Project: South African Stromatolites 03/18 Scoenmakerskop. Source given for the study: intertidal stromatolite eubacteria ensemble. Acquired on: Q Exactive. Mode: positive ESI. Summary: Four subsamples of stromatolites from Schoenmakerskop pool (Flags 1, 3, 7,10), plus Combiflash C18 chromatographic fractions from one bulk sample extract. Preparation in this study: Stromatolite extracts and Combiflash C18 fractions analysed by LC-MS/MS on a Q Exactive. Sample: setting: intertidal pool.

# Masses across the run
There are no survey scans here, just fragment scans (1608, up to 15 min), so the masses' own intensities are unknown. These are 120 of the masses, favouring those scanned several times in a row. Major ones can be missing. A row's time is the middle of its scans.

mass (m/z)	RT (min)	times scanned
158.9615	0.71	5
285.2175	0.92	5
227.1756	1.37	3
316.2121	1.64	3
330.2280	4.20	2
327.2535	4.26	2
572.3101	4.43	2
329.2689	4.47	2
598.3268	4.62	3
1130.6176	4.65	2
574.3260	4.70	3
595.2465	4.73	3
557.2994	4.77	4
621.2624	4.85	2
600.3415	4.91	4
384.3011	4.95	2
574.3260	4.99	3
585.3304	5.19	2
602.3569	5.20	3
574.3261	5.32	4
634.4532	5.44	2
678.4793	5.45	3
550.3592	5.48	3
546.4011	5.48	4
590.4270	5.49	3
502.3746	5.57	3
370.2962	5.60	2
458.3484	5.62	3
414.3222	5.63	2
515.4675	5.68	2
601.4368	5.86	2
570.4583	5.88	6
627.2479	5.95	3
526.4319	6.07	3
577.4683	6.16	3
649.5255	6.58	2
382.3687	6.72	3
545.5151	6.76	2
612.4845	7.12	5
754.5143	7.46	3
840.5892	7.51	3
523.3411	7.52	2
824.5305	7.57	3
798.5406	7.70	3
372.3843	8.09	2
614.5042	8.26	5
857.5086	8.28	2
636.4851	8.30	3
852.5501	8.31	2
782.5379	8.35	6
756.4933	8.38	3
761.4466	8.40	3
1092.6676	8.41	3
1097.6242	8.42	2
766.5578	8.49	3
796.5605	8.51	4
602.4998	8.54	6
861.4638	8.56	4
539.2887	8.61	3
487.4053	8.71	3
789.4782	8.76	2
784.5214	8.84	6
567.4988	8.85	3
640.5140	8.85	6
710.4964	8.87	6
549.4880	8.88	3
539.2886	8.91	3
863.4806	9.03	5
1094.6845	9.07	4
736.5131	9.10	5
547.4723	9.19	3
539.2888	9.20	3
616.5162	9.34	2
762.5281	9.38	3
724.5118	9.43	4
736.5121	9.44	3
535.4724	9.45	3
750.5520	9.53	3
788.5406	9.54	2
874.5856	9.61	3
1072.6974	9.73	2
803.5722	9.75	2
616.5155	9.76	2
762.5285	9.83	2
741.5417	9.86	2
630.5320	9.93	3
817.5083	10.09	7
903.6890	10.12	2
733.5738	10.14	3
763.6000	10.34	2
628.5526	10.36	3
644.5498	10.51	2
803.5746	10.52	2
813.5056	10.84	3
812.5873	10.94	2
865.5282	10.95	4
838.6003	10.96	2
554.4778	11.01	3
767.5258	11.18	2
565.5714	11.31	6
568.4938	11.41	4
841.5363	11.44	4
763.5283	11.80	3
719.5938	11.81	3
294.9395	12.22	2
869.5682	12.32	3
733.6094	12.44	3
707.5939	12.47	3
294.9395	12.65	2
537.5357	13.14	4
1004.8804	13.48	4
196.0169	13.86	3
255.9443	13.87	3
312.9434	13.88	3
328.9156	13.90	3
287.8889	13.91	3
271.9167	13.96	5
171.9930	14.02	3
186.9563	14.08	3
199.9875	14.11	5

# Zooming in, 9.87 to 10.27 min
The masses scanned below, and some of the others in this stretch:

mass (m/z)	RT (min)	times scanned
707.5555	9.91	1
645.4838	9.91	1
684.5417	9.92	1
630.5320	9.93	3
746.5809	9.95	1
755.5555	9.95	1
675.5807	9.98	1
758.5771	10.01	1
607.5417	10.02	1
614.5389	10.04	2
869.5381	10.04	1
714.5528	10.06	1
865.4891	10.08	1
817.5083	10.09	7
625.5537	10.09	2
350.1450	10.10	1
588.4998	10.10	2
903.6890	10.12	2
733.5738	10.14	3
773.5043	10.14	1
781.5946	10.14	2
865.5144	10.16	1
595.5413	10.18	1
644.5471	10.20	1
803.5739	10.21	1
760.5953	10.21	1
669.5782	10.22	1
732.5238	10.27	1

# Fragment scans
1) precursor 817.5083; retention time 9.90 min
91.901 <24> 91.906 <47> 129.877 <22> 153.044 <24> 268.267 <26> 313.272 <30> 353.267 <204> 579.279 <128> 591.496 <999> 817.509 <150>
A weak lead: SQDG 32:0, C41H78O12S, [M+Na]+.
Peak formulas, by exact mass: m/z 817.509 C41H78NaO12S+ (precursor); m/z 579.279 C25H48NaO11S+; m/z 353.267 C19H38NaO4+

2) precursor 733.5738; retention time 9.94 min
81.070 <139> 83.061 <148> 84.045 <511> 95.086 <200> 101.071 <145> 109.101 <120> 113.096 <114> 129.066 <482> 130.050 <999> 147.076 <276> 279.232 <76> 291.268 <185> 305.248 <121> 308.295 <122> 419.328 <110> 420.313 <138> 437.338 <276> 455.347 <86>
By mass alone: 147.076 C5H11N2O3+, 130.050 C5H8NO3+, 129.066 C5H9N2O2+, 113.096 C7H13O+, 109.101 C8H13+, 101.071 C4H9N2O+, 95.086 C7H11+, 84.045 C4H6NO+, 83.061 C4H7N2+, 81.070 C6H9+. Possible markers: 84.045 (glutamate or glutamine fragment).

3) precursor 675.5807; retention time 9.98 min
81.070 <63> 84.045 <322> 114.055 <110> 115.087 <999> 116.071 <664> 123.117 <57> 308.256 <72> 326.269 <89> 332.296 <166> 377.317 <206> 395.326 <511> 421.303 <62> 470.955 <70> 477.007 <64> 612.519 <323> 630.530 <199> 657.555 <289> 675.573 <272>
By mass alone: 123.117 C9H15+, 116.071 C5H10NO2+, 115.087 C5H11N2O+, 114.055 C5H8NO2+, 84.045 C4H6NO+, 81.070 C6H9+. Possible markers: 84.045 (glutamate or glutamine fragment).

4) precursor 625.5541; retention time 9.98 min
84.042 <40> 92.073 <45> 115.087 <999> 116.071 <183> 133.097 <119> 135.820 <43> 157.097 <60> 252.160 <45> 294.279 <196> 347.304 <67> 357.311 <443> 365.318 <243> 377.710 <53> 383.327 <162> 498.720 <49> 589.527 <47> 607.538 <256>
Likely formula C37H72N2O5 ([M+H]+, ion C37H73N2O5+). Class: Carboxylic acids and derivatives.
Chance of each structure for C37H72N2O5 [M+H]+: Ornithine-containing lipid, CC(C)CCCCCCCCCCCC(=O)OC(CCCCCCCCCCCC(C)C)CC(=O)NC(CCCN)C(=O)O 0.13; none of these 0.87
Peak formulas, by exact mass: m/z 383.327 C22H43N2O3+; m/z 365.318 C22H41N2O2+; m/z 357.311 C20H41N2O3+; m/z 294.279 C19H36NO+; m/z 252.160 C14H22NO3+; m/z 157.097 C7H13N2O2+; m/z 133.097 C5H13N2O2+; m/z 116.071 C5H10NO2+; m/z 115.087 C5H11N2O+

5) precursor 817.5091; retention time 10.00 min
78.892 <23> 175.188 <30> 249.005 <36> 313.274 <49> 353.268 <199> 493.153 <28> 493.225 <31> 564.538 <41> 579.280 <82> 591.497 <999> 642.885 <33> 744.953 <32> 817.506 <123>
A weak lead: SQDG 32:0, C41H78O12S, [M+Na]+.
Peak formulas, by exact mass: m/z 817.506 C41H78NaO12S+ (precursor); m/z 579.280 C25H48NaO11S+; m/z 313.274 C19H37O3+

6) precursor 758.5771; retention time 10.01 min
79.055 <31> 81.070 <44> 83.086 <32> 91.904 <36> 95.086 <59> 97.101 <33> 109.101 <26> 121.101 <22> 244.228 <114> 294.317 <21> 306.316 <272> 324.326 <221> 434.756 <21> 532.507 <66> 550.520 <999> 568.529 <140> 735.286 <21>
Formula candidates: C42H80NO10+ 0.68. Top candidate: [M+H]+ of C42H79NO10. Assuming C42H80NO10+: peaks explained: 568.529 C35H70NO4+, 550.520 C35H68NO3+, 324.326 C21H42NO+, 306.316 C21H40N+, 244.228 C14H30NO2+, 95.086 C7H11+, 81.070 C6H9+.

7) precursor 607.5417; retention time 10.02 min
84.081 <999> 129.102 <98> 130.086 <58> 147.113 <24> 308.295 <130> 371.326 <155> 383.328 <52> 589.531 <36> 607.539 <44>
Comes out with scan 4, and the two masses fit one molecule, C37H72N2O5, as [M+H]+ there and [M+H-H2O]+ here. So this ion is probably C37H71N2O4+.
Peak formulas, by exact mass: m/z 607.539 C37H71N2O4+ (precursor); m/z 383.328 C22H43N2O3+; m/z 371.326 C21H43N2O3+; m/z 308.295 C20H38NO+; m/z 130.086 C6H12NO2+; m/z 129.102 C6H13N2O+; m/z 84.081 C5H10N+

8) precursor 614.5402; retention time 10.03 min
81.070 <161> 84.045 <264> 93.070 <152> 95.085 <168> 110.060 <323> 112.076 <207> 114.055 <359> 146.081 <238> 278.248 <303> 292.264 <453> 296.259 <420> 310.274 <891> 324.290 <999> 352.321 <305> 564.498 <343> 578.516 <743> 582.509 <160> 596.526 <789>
Likely formula C36H71NO6 ([M+H]+, ion C36H72NO6+).
Peak formulas, by exact mass: m/z 596.526 C36H70NO5+ loss of H2O; m/z 582.509 C35H68NO5+ loss of CH4O; m/z 578.516 C36H68NO4+ loss of 2 H2O; m/z 564.498 C35H66NO4+; m/z 352.321 C22H42NO2+; m/z 324.290 C20H38NO2+; m/z 310.274 C19H36NO2+; m/z 296.259 C18H34NO2+; m/z 292.264 C19H34NO+; m/z 278.248 C18H32NO+; m/z 146.081 C6H12NO3+; m/z 114.055 C5H8NO2+; m/z 112.076 C6H10NO+; m/z 110.060 C6H8NO+; m/z 95.085 C7H11+; m/z 93.070 C7H9+; m/z 84.045 C4H6NO+; m/z 81.070 C6H9+

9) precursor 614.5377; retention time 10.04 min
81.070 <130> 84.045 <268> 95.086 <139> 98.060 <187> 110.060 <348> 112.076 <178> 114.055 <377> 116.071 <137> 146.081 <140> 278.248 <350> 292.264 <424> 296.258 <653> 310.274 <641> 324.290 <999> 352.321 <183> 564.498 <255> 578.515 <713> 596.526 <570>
The ion is C36H72NO6+.
Peak formulas, by exact mass: m/z 596.526 C36H70NO5+ loss of H2O; m/z 578.515 C36H68NO4+ loss of 2 H2O; m/z 564.498 C35H66NO4+; m/z 352.321 C22H42NO2+; m/z 324.290 C20H38NO2+; m/z 310.274 C19H36NO2+; m/z 296.258 C18H34NO2+; m/z 292.264 C19H34NO+; m/z 278.248 C18H32NO+; m/z 146.081 C6H12NO3+; m/z 116.071 C5H10NO2+; m/z 114.055 C5H8NO2+; m/z 112.076 C6H10NO+; m/z 110.060 C6H8NO+; m/z 98.060 C5H8NO+; m/z 95.086 C7H11+; m/z 84.045 C4H6NO+; m/z 81.070 C6H9+

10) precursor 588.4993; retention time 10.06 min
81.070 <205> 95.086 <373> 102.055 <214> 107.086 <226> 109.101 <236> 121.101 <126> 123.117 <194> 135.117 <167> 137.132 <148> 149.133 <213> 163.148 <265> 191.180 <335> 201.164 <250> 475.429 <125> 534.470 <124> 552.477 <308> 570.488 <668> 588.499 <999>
Likely formula C37H65NO4 ([M+H]+, ion C37H66NO4+).
Chance of each structure for C37H65NO4 [M+H]+: CC(=O)NCC(O)C(O)C(O)CCC(C)C1CCC2(C)C1CCC1(C)C2CCC2C3(C)CCCC(C)(C)C3CCC21C (in silico) 0.15; CC(=O)OC(CN)C(O)C(O)CCC(C)C1CCC2(C)C1CCC1(C)C2CCC2C3(C)CCCC(C)(C)C3CCC21C 0.07; none of these 0.78
Peak formulas, by exact mass: m/z 588.499 C37H66NO4+ (precursor); m/z 570.488 C37H64NO3+ loss of H2O; m/z 552.477 C37H62NO2+ loss of 2 H2O; m/z 534.470 C37H60NO+ loss of 3 H2O; m/z 475.429 C35H55+; m/z 201.164 C15H21+; m/z 191.180 C14H23+; m/z 163.148 C12H19+; m/z 149.133 C11H17+; m/z 137.132 C10H17+; m/z 135.117 C10H15+; m/z 123.117 C9H15+; m/z 121.101 C9H13+; m/z 109.101 C8H13+; m/z 107.086 C8H11+; m/z 102.055 C4H8NO2+; m/z 95.086 C7H11+; m/z 81.070 C6H9+

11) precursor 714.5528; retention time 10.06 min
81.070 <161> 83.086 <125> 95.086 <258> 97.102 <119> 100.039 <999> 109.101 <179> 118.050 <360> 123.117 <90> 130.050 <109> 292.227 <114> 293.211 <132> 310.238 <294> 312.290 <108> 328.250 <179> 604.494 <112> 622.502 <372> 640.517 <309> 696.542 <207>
Ion formula probably C40H76NO9+.
Peak formulas, by exact mass: m/z 696.542 C40H74NO8+ loss of H2O; m/z 640.517 C37H70NO7+ loss of C3H6O2; m/z 604.494 C37H66NO5+; m/z 328.250 C18H34NO4+; m/z 312.290 C19H38NO2+; m/z 310.238 C18H32NO3+; m/z 293.211 C18H29O3+; m/z 292.227 C18H30NO2+; m/z 123.117 C9H15+; m/z 109.101 C8H13+; m/z 97.102 C7H13+; m/z 95.086 C7H11+; m/z 83.086 C6H11+; m/z 81.070 C6H9+

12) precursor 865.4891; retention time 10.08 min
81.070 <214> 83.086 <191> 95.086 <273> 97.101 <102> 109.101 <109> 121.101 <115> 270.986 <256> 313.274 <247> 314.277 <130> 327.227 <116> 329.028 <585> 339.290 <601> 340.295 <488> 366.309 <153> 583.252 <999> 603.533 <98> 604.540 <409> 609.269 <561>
By mass alone: 121.101 C9H13+, 109.101 C8H13+, 97.101 C7H13+, 95.086 C7H11+, 83.086 C6H11+, 81.070 C6H9+.

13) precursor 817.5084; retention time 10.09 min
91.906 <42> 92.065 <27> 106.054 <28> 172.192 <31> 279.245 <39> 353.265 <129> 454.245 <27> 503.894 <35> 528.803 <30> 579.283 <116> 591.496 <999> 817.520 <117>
A weak lead: SQDG 32:0, C41H78O12S, [M+Na]+.

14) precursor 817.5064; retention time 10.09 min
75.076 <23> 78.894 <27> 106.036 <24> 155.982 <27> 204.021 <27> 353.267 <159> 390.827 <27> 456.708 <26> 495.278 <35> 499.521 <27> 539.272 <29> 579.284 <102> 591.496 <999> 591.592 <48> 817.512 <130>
A weak lead: SQDG 32:0, C41H78O12S, [M+Na]+.
Peak formulas, by exact mass: m/z 817.512 C41H78NaO12S+ (precursor); m/z 353.267 C19H38NaO4+

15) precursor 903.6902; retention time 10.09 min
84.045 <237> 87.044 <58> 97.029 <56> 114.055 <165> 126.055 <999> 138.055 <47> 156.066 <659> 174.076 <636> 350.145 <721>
By mass alone: 156.066 C7H10NO3+, 126.055 C6H8NO2+, 114.055 C5H8NO2+, 97.029 C5H5O2+, 87.044 C4H7O2+, 84.045 C4H6NO+. Possible markers: 84.045 (glutamate or glutamine fragment).

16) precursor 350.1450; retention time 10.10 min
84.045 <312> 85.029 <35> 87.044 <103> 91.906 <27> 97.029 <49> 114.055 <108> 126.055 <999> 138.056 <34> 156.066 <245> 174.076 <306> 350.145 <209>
Ion formula probably C14H24NO9+.
Peak formulas, by exact mass: m/z 350.145 C14H24NO9+ (precursor); m/z 174.076 C7H12NO4+; m/z 156.066 C7H10NO3+; m/z 126.055 C6H8NO2+; m/z 114.055 C5H8NO2+; m/z 97.029 C5H5O2+; m/z 87.044 C4H7O2+; m/z 84.045 C4H6NO+

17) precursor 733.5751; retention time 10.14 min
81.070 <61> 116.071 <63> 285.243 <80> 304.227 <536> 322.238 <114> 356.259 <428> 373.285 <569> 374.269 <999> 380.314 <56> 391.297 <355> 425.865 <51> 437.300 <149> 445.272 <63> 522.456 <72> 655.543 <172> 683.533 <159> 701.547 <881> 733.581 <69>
Mass differences fit CH4O to 701.547. By mass alone: 116.071 C5H10NO2+, 81.070 C6H9+.

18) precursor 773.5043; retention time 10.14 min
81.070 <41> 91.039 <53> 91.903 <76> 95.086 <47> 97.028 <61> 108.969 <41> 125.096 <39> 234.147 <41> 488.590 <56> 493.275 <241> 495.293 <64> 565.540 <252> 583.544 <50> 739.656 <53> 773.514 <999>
By mass alone: 97.028 C5H5O2+, 95.086 C7H11+, 91.039 C3H7O3+, 81.070 C6H9+.

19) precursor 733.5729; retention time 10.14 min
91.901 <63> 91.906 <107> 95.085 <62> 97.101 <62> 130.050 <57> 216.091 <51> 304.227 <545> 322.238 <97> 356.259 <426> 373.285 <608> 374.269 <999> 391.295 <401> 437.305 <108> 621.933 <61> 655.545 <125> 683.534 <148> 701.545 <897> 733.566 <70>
Mass differences fit CH4O to 701.545. By mass alone: 130.050 C5H8NO3+, 97.101 C7H13+, 95.085 C7H11+.

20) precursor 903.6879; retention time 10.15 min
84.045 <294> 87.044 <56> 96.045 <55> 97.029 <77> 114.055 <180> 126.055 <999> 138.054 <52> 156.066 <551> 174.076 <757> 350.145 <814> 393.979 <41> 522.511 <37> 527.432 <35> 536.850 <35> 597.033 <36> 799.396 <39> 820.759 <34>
By mass alone: 156.066 C7H10NO3+, 126.055 C6H8NO2+, 114.055 C5H8NO2+, 97.029 C5H5O2+, 96.045 C5H6NO+, 87.044 C4H7O2+, 84.045 C4H6NO+. Possible markers: 84.045 (glutamate or glutamine fragment).

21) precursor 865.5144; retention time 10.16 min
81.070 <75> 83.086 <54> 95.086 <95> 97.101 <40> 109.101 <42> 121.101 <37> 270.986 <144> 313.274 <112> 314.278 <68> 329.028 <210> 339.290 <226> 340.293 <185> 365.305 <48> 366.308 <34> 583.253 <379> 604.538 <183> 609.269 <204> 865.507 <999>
By mass alone: 121.101 C9H13+, 109.101 C8H13+, 97.101 C7H13+, 95.086 C7H11+, 83.086 C6H11+, 81.070 C6H9+.

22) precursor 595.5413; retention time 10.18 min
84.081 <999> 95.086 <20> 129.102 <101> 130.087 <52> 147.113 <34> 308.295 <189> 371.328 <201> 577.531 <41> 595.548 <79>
Likely formula C36H70N2O4 ([M+H]+, ion C36H71N2O4+).
Chance of each structure for C36H70N2O4 [M+H]+: CCCCCCCCCCCCCCC(=O)NCCCCC(NC(=O)CCCCCCCCCCCCCC)C(=O)O (in silico) 0.13; 2-(hexadecanoylamino)-6-(tetradecanoylamino)hexanoic acid, CCCCCCCCCCCCCCCC(=O)NC(CCCCNC(=O)CCCCCCCCCCCCC)C(=O)O 0.07; 6-(dodecanoylamino)-2-(octadecanoylamino)hexanoic acid, CCCCCCCCCCCCCCCCCC(=O)NC(CCCCNC(=O)CCCCCCCCCCC)C(=O)O 0.03; none of these 0.77
Peak formulas, by exact mass: m/z 595.548 C36H71N2O4+ (precursor); m/z 577.531 C36H69N2O3+ loss of H2O; m/z 371.328 C21H43N2O3+; m/z 308.295 C20H38NO+; m/z 130.087 C6H12NO2+; m/z 129.102 C6H13N2O+; m/z 84.081 C5H10N+

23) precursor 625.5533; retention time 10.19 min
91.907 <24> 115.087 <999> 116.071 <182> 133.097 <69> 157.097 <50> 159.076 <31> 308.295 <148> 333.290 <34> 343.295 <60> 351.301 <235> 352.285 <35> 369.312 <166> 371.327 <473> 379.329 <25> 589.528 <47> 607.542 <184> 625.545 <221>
Likely formula C37H72N2O5 ([M+H]+, ion C37H73N2O5+). Class: Carboxylic acids and derivatives.
Chance of each structure for C37H72N2O5 [M+H]+: CCCCCCCCCCCCCCCC(=O)OC(CCCCCCCCCCCCC)CC(=O)NC(CCCN)C(=O)O 0.50; CCCCCCCCCCCCCCCC(=O)OC(CCCCCCCC)CCCCCCC(=O)NC(CCCN)C(=O)O 0.15; none of these 0.35
Peak formulas, by exact mass: m/z 625.545 C37H73N2O5+ (precursor); m/z 607.542 C37H71N2O4+ loss of H2O; m/z 371.327 C21H43N2O3+; m/z 369.312 C21H41N2O3+; m/z 351.301 C21H39N2O2+; m/z 343.295 C19H39N2O3+; m/z 308.295 C20H38NO+; m/z 157.097 C7H13N2O2+; m/z 133.097 C5H13N2O2+; m/z 116.071 C5H10NO2+; m/z 115.087 C5H11N2O+

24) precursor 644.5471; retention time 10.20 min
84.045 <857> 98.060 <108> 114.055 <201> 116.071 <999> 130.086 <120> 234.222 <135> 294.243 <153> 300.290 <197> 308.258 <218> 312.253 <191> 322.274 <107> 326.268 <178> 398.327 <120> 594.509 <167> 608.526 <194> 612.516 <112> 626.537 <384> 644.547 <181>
Likely formula C37H73NO7 ([M+H]+, ion C37H74NO7+).
Peak formulas, by exact mass: m/z 644.547 C37H74NO7+ (precursor); m/z 626.537 C37H72NO6+ loss of H2O; m/z 608.526 C37H70NO5+ loss of 2 H2O; m/z 594.509 C36H68NO5+; m/z 398.327 C23H44NO4+; m/z 322.274 C20H36NO2+; m/z 312.253 C18H34NO3+; m/z 308.258 C19H34NO2+; m/z 300.290 C18H38NO2+; m/z 294.243 C18H32NO2+; m/z 234.222 C16H28N+; m/z 130.086 C6H12NO2+; m/z 116.071 C5H10NO2+; m/z 114.055 C5H8NO2+; m/z 98.060 C5H8NO+; m/z 84.045 C4H6NO+

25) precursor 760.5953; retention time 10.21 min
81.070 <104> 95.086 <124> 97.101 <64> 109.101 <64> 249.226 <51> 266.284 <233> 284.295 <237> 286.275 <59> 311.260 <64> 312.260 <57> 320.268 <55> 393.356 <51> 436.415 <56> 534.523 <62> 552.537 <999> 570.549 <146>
By mass alone: 109.101 C8H13+, 97.101 C7H13+, 95.086 C7H11+, 81.070 C6H9+.

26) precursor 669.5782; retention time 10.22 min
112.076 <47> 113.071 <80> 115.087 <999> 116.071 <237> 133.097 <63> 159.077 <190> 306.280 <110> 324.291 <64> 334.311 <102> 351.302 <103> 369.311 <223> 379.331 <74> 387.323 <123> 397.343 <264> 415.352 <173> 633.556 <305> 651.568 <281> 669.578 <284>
Likely formula C39H76N2O6 ([M+H]+, ion C39H77N2O6+).
Peak formulas, by exact mass: m/z 669.578 C39H77N2O6+ (precursor); m/z 651.568 C39H75N2O5+ loss of H2O; m/z 633.556 C39H73N2O4+ loss of 2 H2O; m/z 415.352 C23H47N2O4+; m/z 397.343 C23H45N2O3+; m/z 387.323 C21H43N2O4+; m/z 379.331 C23H43N2O2+; m/z 369.311 C21H41N2O3+; m/z 351.302 C21H39N2O2+; m/z 334.311 C22H40NO+; m/z 324.291 C20H38NO2+; m/z 306.280 C20H36NO+; m/z 159.077 C6H11N2O3+; m/z 133.097 C5H13N2O2+; m/z 116.071 C5H10NO2+; m/z 115.087 C5H11N2O+; m/z 113.071 C5H9N2O+; m/z 112.076 C6H10NO+

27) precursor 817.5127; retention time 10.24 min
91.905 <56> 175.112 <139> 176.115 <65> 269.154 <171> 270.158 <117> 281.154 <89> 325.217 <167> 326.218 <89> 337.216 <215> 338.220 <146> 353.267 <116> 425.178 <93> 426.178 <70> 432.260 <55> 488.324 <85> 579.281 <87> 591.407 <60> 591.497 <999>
A weak lead: SQDG 32:0, C41H78O12S, [M+Na]+. This scan alone may not settle the call.
Peak formulas, by exact mass: m/z 579.281 C25H48NaO11S+; m/z 353.267 C19H38NaO4+; m/z 337.216 C23H29O2+; m/z 281.154 C19H21O2+; m/z 175.112 C12H15O+

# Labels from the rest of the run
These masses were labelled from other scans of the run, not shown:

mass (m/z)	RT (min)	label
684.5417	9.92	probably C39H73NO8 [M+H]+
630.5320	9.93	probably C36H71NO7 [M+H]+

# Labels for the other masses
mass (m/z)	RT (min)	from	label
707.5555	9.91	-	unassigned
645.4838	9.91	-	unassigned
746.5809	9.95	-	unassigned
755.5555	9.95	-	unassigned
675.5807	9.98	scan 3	unassigned
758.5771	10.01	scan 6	unassigned
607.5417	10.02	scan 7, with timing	probably [M+H-H2O]+ of the molecule that gives 625.5537 (C37H72N2O5)
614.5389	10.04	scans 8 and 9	probably C36H71NO6 [M+H]+
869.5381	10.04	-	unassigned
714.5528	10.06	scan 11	tentatively C40H76NO9+
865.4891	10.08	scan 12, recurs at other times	unassigned (perhaps background, or a peak's tail)
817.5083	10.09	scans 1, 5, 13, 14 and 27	tentatively SQDG 32:0, C41H78O12S [M+Na]+
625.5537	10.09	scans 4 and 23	probably C37H72N2O5 [M+H]+
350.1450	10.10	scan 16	tentatively C14H24NO9+
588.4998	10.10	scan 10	probably C37H65NO4 [M+H]+
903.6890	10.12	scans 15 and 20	unassigned
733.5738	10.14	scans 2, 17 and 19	unassigned
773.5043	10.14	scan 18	unassigned
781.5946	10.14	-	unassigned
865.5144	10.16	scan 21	unassigned
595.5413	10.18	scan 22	probably C36H70N2O4 [M+H]+
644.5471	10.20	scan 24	probably C37H73NO7 [M+H]+
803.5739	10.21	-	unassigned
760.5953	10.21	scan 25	unassigned
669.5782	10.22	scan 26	probably C39H76N2O6 [M+H]+
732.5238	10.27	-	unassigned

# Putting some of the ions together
- At 10.09 min, 2 masses probably come from one molecule, C37H72N2O5: 625.5537 [M+H]+ and 607.5417 [M+H-H2O]+.